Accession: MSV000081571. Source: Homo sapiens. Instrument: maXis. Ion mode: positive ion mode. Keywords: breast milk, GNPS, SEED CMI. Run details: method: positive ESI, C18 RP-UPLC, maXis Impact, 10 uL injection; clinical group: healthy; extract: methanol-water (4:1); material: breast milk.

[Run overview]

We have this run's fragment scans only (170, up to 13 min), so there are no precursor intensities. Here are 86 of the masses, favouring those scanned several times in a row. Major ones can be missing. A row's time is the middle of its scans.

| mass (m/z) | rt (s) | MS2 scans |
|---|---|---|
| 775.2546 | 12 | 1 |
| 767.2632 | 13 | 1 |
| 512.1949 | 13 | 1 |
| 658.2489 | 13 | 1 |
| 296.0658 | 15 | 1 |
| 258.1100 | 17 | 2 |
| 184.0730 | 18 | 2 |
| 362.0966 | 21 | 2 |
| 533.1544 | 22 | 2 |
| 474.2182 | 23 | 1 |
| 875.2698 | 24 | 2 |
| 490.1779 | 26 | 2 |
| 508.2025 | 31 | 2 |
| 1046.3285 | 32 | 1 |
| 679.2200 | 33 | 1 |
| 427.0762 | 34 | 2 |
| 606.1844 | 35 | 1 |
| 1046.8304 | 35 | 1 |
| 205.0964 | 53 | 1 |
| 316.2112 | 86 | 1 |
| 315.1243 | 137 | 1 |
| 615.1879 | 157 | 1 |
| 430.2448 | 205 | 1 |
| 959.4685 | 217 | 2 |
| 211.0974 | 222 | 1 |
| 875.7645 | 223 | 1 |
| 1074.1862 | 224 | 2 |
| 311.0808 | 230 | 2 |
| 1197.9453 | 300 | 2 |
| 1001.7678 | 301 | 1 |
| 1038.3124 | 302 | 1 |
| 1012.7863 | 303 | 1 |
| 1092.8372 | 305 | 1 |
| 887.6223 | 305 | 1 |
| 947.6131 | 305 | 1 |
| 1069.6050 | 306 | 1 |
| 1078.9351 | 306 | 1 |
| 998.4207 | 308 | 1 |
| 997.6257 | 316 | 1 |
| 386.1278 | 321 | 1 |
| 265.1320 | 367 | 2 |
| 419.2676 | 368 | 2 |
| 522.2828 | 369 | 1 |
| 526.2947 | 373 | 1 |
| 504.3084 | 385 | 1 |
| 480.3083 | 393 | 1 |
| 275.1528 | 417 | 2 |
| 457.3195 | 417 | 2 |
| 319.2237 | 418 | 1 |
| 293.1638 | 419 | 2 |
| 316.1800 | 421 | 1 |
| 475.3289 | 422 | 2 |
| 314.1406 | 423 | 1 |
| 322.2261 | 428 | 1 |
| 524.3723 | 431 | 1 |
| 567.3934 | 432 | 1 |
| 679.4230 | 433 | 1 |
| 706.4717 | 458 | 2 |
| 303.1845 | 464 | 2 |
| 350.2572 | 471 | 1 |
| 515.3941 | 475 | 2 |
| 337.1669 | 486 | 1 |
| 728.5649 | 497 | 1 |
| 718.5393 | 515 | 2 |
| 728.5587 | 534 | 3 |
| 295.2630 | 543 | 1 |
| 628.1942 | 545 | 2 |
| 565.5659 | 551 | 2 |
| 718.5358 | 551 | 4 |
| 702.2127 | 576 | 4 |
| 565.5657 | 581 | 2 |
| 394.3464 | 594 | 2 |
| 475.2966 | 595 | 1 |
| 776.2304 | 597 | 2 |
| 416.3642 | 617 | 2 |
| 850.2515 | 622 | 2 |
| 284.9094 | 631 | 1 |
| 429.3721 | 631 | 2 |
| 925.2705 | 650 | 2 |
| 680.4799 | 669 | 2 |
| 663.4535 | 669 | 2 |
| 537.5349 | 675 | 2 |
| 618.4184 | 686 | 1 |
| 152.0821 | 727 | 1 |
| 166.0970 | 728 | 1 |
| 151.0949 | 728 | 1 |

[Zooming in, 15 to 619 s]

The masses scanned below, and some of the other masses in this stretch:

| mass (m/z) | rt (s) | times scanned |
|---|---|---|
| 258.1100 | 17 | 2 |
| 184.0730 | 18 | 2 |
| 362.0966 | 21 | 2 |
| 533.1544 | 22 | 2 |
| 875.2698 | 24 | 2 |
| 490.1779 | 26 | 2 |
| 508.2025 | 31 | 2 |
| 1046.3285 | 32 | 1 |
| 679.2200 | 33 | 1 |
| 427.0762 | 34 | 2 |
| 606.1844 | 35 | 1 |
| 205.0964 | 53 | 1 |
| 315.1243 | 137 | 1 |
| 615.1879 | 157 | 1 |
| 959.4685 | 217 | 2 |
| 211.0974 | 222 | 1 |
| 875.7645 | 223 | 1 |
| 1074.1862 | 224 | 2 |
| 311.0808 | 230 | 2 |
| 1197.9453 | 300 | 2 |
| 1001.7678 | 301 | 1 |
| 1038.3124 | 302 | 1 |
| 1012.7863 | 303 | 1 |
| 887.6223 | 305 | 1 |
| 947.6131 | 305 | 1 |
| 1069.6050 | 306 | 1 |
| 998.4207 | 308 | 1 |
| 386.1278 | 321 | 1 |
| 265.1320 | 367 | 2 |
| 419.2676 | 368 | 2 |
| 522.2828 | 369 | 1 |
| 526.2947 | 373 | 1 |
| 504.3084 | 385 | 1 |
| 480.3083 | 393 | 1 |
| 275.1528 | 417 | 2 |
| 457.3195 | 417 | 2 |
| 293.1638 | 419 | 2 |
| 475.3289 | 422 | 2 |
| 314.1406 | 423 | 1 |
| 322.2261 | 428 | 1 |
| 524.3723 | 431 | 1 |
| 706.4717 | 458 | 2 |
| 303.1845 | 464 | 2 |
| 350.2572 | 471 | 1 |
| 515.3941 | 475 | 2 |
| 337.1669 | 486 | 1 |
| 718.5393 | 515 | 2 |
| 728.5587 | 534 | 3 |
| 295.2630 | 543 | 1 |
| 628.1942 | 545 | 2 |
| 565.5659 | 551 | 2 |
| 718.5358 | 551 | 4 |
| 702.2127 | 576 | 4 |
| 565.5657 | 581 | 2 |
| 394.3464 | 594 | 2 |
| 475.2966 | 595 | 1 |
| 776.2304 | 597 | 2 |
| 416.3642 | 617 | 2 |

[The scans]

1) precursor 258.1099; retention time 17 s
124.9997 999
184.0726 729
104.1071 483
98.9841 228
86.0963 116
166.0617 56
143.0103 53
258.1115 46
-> Neutral formula C8H20NO6P ([M+H]+); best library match Glycero-3-phosphocholine, SMILES C[N+](C)(C)CCOP(=O)([O-])OCC(O)CO. Isomers are not excluded.
Assigned peaks: 86.0963: C5H12N+; 98.9841: H4O4P+; 104.1071: C5H14NO+ choline; 124.9997: C2H6O4P+; 184.0726: C5H15NO4P+ phosphocholine head group; 258.1115: precursor

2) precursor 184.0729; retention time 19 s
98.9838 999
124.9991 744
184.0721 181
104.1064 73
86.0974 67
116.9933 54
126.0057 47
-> [M+H]+ of C5H14NO4P. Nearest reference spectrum Phosphocholine, C[N+](C)(C)CCOP(=O)([O-])O; the fit is partial, so an isomer is as likely. Belongs to Organic nitrogen compounds / Organonitrogen compounds.
Assigned peaks: 86.0974: C5H12N+; 98.9838: H4O4P+; 104.1064: C5H14NO+; 124.9991: C2H6O4P+; 184.0721: precursor

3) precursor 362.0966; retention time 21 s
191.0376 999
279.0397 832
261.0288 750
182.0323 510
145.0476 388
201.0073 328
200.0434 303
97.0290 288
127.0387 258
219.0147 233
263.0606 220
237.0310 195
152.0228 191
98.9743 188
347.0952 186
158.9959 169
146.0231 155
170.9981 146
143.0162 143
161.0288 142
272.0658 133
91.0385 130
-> Mass differences fit C6H10O5 to 200.0434, C6H12O6 to 182.0323. Fragments with one fitting formula: 97.0290 C5H5O2+, 91.0385 C3H7O3+.

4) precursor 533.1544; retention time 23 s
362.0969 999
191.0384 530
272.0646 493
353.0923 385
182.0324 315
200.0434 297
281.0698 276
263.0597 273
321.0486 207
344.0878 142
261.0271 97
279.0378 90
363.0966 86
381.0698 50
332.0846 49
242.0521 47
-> Mass differences fit C6H12O6 to 353.0923. Candidate ion formulas, none certain: C20H29N4O11S+, score 0.15.

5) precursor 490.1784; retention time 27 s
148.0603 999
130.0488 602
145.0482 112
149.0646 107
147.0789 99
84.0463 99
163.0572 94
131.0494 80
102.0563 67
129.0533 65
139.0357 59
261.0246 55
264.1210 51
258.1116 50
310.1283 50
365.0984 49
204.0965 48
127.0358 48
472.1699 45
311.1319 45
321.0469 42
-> Reads as magnesium adduct ion (MgC17H30N4O11+).

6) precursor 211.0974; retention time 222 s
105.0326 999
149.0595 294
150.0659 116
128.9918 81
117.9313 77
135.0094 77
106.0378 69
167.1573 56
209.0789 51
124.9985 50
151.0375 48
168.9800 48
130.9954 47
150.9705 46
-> Candidate ion formulas, none certain: C11H15O4+, score 0.17.

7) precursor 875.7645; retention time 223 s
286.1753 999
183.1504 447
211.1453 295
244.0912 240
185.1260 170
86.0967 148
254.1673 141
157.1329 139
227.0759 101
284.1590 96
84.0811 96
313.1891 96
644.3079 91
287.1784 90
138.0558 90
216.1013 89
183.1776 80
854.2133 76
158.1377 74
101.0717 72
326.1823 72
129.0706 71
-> Best ion formula, uncertain: C50H103N2O9+.

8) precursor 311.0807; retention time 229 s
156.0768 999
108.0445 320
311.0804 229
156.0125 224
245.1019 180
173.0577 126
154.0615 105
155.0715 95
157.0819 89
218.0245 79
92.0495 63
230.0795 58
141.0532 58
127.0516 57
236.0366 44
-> Likely Sulfadimethoxine, COc1cc(NS(=O)(=O)c2ccc(N)cc2)nc(OC)n1 (C12H14N4O4S, [M+H]+). Likely class: Benzene and substituted derivatives.
Structure candidates for C12H14N4O4S [M+H]+, most likely first: Sulfadimethoxine, COc1cc(NS(=O)(=O)c2ccc(N)cc2)nc(OC)n1, p=0.78; sulphamoprine, COc1cc(OC)nc(NS(=O)(=O)c2ccc(N)cc2)n1, p=0.09; Sulfadoxine, COc1ncnc(NS(=O)(=O)c2ccc(N)cc2)c1OC, p=0.05; something else, p=0.08
Assigned peaks: 92.0495: C6H6N+ from *c1ccc(N)cc1; 108.0445: C6H6NO+; 154.0615: C6H8N3O2+ from *Nc1cc(OC)nc(OC)n1; 156.0768: C6H10N3O2+ from *Nc1cc(OC)nc(OC)n1; 173.0577: C9H7N3O+•; 311.0804: precursor

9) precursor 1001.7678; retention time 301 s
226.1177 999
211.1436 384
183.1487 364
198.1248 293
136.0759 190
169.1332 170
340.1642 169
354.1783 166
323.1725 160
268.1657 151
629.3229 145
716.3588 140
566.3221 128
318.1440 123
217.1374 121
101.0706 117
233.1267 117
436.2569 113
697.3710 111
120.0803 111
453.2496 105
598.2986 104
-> Fragments with one fitting formula: 136.0759 C8H10NO+, 120.0803 C8H10N+, 101.0706 C4H9N2O+. Often a marker: 136.0759 (tyrosine immonium); isomers are possible.

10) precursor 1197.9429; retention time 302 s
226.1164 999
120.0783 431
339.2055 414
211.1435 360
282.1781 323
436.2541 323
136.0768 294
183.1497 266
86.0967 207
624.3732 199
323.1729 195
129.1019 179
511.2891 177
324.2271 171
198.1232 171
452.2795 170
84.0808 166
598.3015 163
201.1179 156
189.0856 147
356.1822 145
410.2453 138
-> Fragments with one fitting formula: 86.0967 C5H12N+, 84.0808 C5H10N+. Often a marker: 86.0967 (leucine or isoleucine immonium), 84.0808 (lysine or pipecolate immonium); isomers are possible.

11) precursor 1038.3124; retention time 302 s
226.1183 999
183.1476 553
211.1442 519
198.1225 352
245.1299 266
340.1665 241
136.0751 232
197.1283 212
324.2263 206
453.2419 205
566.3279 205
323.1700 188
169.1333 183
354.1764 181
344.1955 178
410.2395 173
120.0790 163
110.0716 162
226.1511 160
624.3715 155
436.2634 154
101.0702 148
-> Fragments with one fitting formula: 101.0702 C4H9N2O+.

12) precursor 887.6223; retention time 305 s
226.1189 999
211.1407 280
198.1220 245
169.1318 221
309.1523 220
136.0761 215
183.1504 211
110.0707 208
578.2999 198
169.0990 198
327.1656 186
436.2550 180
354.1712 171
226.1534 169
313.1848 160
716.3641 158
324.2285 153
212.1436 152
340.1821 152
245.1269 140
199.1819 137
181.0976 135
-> Fragments with one fitting formula: 136.0761 C8H10NO+, 110.0707 C5H8N3+. Often a marker: 136.0761 (tyrosine immonium), 110.0707 (histidine immonium); isomers are possible.

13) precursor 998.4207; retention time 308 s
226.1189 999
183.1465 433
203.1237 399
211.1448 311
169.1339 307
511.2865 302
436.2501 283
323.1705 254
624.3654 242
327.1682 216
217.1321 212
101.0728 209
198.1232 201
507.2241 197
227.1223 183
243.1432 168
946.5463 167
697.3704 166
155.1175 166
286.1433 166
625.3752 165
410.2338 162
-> Fragments with one fitting formula: 169.1339 C9H17N2O+.

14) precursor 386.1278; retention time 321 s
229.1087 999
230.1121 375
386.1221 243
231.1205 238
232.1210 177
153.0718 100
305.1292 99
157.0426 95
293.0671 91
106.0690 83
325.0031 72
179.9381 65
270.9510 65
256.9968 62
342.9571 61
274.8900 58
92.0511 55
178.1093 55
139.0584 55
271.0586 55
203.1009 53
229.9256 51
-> Likely formula C18H19N5O3S ([M+H]+, ion C18H20N5O3S+).
Assigned peaks: 106.0690: C4H12NS+; 139.0584: C8H11S+; 157.0426: C6H9N2OS+; 178.1093: C8H12N5+; 229.1087: C12H13N4O+; 231.1205: C15H19S+; 232.1210: C13H16N2O2+•; 293.0671: C15H9N4O3+

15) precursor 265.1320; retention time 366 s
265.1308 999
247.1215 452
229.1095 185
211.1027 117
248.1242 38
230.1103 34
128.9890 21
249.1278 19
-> Mass differences fit H2O to 247.1215. Candidate ion formulas, none certain: C10H22N2O4P+, score 0.45.

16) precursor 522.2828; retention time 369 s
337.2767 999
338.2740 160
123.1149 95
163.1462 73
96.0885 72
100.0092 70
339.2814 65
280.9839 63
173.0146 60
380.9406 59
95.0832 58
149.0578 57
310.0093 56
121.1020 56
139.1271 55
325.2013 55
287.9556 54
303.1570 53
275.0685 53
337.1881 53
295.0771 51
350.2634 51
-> Best ion formula, uncertain: C24H45NO9P+.

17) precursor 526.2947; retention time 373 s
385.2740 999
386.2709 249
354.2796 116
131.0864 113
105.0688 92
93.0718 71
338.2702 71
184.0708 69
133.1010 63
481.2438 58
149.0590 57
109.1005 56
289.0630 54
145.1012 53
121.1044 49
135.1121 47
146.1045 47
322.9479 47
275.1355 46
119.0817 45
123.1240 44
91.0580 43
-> Best ion formula, uncertain: C27H45NO7P+. Likely class: Glycerophospholipids.
Assigned peaks: 109.1005: C8H13+; 131.0864: C10H11+; 133.1010: C10H13+; 145.1012: C11H13+; 149.0590: C9H9O2+; 289.0630: C15H14O4P+; 338.2702: C20H36NO3+; 354.2796: C24H36NO+; 385.2740: C25H37O3+; 386.2709: C24H36NO3+

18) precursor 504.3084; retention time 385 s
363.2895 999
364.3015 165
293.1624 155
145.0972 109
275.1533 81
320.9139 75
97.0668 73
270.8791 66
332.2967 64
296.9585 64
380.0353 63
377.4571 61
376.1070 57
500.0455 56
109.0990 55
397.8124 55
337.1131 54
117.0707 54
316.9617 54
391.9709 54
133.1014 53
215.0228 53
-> [M+H]+ of LPE 20:3, C25H46NO7P (rule-based lipid annotation). Double-bond position and branching are not determined.
Assigned peaks: 117.0707: C9H9+; 133.1014: C10H13+; 293.1624: C16H23NO4+•; 363.2895: C23H39O3+

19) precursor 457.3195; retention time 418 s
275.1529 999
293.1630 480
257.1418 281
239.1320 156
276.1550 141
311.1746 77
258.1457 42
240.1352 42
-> Candidate ion formulas, none certain: C24H46N2O4P+, score 0.72. Top candidate: [M+H]+ of C24H45N2O4P. Under C24H46N2O4P+: peaks explained: 293.1630 C12H26N2O4P+, 275.1529 C12H24N2O3P+.

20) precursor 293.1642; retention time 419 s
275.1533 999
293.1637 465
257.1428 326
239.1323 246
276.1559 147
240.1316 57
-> Mass differences fit H2O to 275.1533, 2 H2O to 257.1428, 3 H2O to 239.1323.

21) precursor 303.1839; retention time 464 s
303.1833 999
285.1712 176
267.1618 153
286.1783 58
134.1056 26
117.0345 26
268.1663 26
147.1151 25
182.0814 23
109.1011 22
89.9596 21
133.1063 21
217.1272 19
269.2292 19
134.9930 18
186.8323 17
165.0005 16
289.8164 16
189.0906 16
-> Mass differences fit 2 H2O to 267.1618. Fragments with one fitting formula: 109.1011 C8H13+.

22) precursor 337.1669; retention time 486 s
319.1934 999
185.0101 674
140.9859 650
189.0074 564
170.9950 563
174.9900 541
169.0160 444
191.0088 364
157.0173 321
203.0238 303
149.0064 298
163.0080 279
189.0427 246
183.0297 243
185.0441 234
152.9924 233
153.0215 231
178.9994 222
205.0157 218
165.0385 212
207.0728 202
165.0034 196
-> Reads as metal adduct ion. This scan alone may not settle the call.

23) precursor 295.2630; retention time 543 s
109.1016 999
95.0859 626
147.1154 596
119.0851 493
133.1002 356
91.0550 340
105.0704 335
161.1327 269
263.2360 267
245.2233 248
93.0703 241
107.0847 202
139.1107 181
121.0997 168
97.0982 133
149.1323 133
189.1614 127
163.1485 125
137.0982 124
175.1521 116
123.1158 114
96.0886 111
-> Likely formula C19H34O2 ([M+H]+, ion C19H35O2+). Likely class: Fatty Acyls.
Assigned peaks: 91.0550: C7H7+; 93.0703: C7H9+; 95.0859: C7H11+; 105.0704: C8H9+; 107.0847: C8H11+; 109.1016: C8H13+; 119.0851: C9H11+; 133.1002: C10H13+; 149.1323: C11H17+; 161.1327: C12H17+; 163.1485: C12H19+; 263.2360: C18H31O+

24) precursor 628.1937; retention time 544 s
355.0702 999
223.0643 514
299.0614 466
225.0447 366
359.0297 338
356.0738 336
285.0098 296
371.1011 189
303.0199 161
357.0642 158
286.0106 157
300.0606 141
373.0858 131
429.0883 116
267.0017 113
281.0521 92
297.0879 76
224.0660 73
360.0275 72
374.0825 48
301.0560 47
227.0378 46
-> Reads as siloxane background ion.

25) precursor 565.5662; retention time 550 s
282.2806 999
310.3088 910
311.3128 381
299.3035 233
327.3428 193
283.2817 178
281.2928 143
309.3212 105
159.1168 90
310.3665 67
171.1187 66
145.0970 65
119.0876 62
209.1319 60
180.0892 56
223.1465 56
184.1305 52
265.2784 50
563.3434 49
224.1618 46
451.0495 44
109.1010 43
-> Tentatively N-[2-(hexadecanoylamino)ethyl]octadecanamide, CCCCCCCCCCCCCCCCCC(=O)NCCNC(=O)CCCCCCCCCCCCCCC or a related isomer (C36H72N2O2, [M+H]+). This scan alone may not settle the call.
Assigned peaks: 109.1010: C8H13+; 145.0970: C6H13N2O2+; 159.1168: C12H15+; 282.2806: C18H36NO+; 310.3088: C20H40NO+

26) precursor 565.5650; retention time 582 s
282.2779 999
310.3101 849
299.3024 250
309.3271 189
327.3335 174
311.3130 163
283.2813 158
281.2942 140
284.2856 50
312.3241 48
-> Best ion formula, uncertain: C36H73N2O2+. The call may need more than this one scan.
Structure candidates for C36H72N2O2 [M+H]+, most likely first: N-[2-(hexadecanoylamino)ethyl]octadecanamide, CCCCCCCCCCCCCCCCCC(=O)NCCNC(=O)CCCCCCCCCCCCCCC, p=0.10; CCCCCCCCCCCCCCCC(=O)NCCN(CC)C(=O)CCCCCCCCCCCCCCC (in silico), p=0.04; something else, p=0.86
Assigned peaks: 281.2942: C18H37N2+; 282.2779: C18H36NO+; 309.3271: C20H41N2+; 310.3101: C20H40NO+

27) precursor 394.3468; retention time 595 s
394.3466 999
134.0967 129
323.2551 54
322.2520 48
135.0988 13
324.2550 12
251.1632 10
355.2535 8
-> Tentatively DODPA, CC(C)(C)CC(C)(C)c1ccc(Nc2ccc(C(C)(C)CC(C)(C)C)cc2)cc1 or a related isomer (C28H43N, [M+H]+). The call may need more than this one scan.
Structure candidates for C28H43N [M+H]+, most likely first: DODPA, CC(C)(C)CC(C)(C)c1ccc(Nc2ccc(C(C)(C)CC(C)(C)C)cc2)cc1, p=0.36; something else, p=0.64
Assigned peaks: 134.0967: C9H12N+; 322.2520: C23H32N+; 394.3466: precursor

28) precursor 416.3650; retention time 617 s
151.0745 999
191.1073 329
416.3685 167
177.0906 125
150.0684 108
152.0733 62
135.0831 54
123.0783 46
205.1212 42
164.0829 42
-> Candidate ion formulas, none certain: C24H51NO2P+, score 0.14.

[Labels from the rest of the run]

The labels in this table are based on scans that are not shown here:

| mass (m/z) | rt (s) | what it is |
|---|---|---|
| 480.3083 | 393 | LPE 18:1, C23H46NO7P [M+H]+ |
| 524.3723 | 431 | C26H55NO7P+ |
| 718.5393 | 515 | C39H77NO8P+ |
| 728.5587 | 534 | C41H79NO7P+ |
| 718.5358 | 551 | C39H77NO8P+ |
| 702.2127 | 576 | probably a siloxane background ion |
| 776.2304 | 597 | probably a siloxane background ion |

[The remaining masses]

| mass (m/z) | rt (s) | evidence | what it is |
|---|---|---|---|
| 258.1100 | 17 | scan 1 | putatively Glycero-3-phosphocholine, C8H20NO6P [M+H]+ |
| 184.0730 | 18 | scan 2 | tentatively Phosphocholine or an isomer, C5H14NO4P [M+H]+ |
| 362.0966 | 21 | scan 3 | unassigned |
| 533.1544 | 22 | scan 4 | unassigned |
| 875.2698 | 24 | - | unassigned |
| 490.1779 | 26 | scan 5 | probably a magnesium adduct ion |
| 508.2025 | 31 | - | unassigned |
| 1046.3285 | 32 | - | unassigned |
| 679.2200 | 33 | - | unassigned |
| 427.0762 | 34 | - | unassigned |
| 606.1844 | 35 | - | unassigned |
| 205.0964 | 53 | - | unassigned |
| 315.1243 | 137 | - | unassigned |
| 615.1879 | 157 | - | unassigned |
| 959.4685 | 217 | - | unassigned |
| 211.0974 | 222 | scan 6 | unassigned |
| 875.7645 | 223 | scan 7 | tentatively C50H103N2O9+ |
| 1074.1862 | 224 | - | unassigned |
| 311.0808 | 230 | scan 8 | likely Sulfadimethoxine, C12H14N4O4S [M+H]+, often an added standard |
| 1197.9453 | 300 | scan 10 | unassigned |
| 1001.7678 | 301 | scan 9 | unassigned |
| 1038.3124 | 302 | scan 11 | unassigned |
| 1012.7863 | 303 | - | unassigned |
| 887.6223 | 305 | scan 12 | unassigned |
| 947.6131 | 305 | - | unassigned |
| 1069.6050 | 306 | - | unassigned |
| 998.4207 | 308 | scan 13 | unassigned |
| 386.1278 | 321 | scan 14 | probably C18H19N5O3S [M+H]+ |
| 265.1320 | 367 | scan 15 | unassigned |
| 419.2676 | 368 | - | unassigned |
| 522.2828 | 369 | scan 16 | tentatively C24H45NO9P+ |
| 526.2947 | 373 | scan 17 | tentatively C27H45NO7P+ |
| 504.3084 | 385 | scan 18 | LPE 20:3, C25H46NO7P [M+H]+ |
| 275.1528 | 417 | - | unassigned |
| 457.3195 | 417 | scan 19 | unassigned |
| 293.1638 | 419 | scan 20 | unassigned |
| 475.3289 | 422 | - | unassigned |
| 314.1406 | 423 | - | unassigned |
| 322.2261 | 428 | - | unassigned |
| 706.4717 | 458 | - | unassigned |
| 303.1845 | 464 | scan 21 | unassigned |
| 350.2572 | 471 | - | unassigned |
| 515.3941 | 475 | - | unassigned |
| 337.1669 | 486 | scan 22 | probably a metal adduct ion |
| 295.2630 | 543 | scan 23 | probably C19H34O2 [M+H]+ |
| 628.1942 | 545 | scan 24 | probably a siloxane background ion |
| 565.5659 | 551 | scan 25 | tentatively N-[2-(hexadecanoylamino)ethyl]octadecanamide or an isomer, C36H72N2O2 [M+H]+, usually a lab contaminant |
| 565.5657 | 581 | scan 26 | tentatively C36H73N2O2+ |
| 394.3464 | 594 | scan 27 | tentatively DODPA or an isomer, C28H43N [M+H]+, usually a lab contaminant |
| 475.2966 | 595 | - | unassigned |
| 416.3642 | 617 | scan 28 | unassigned |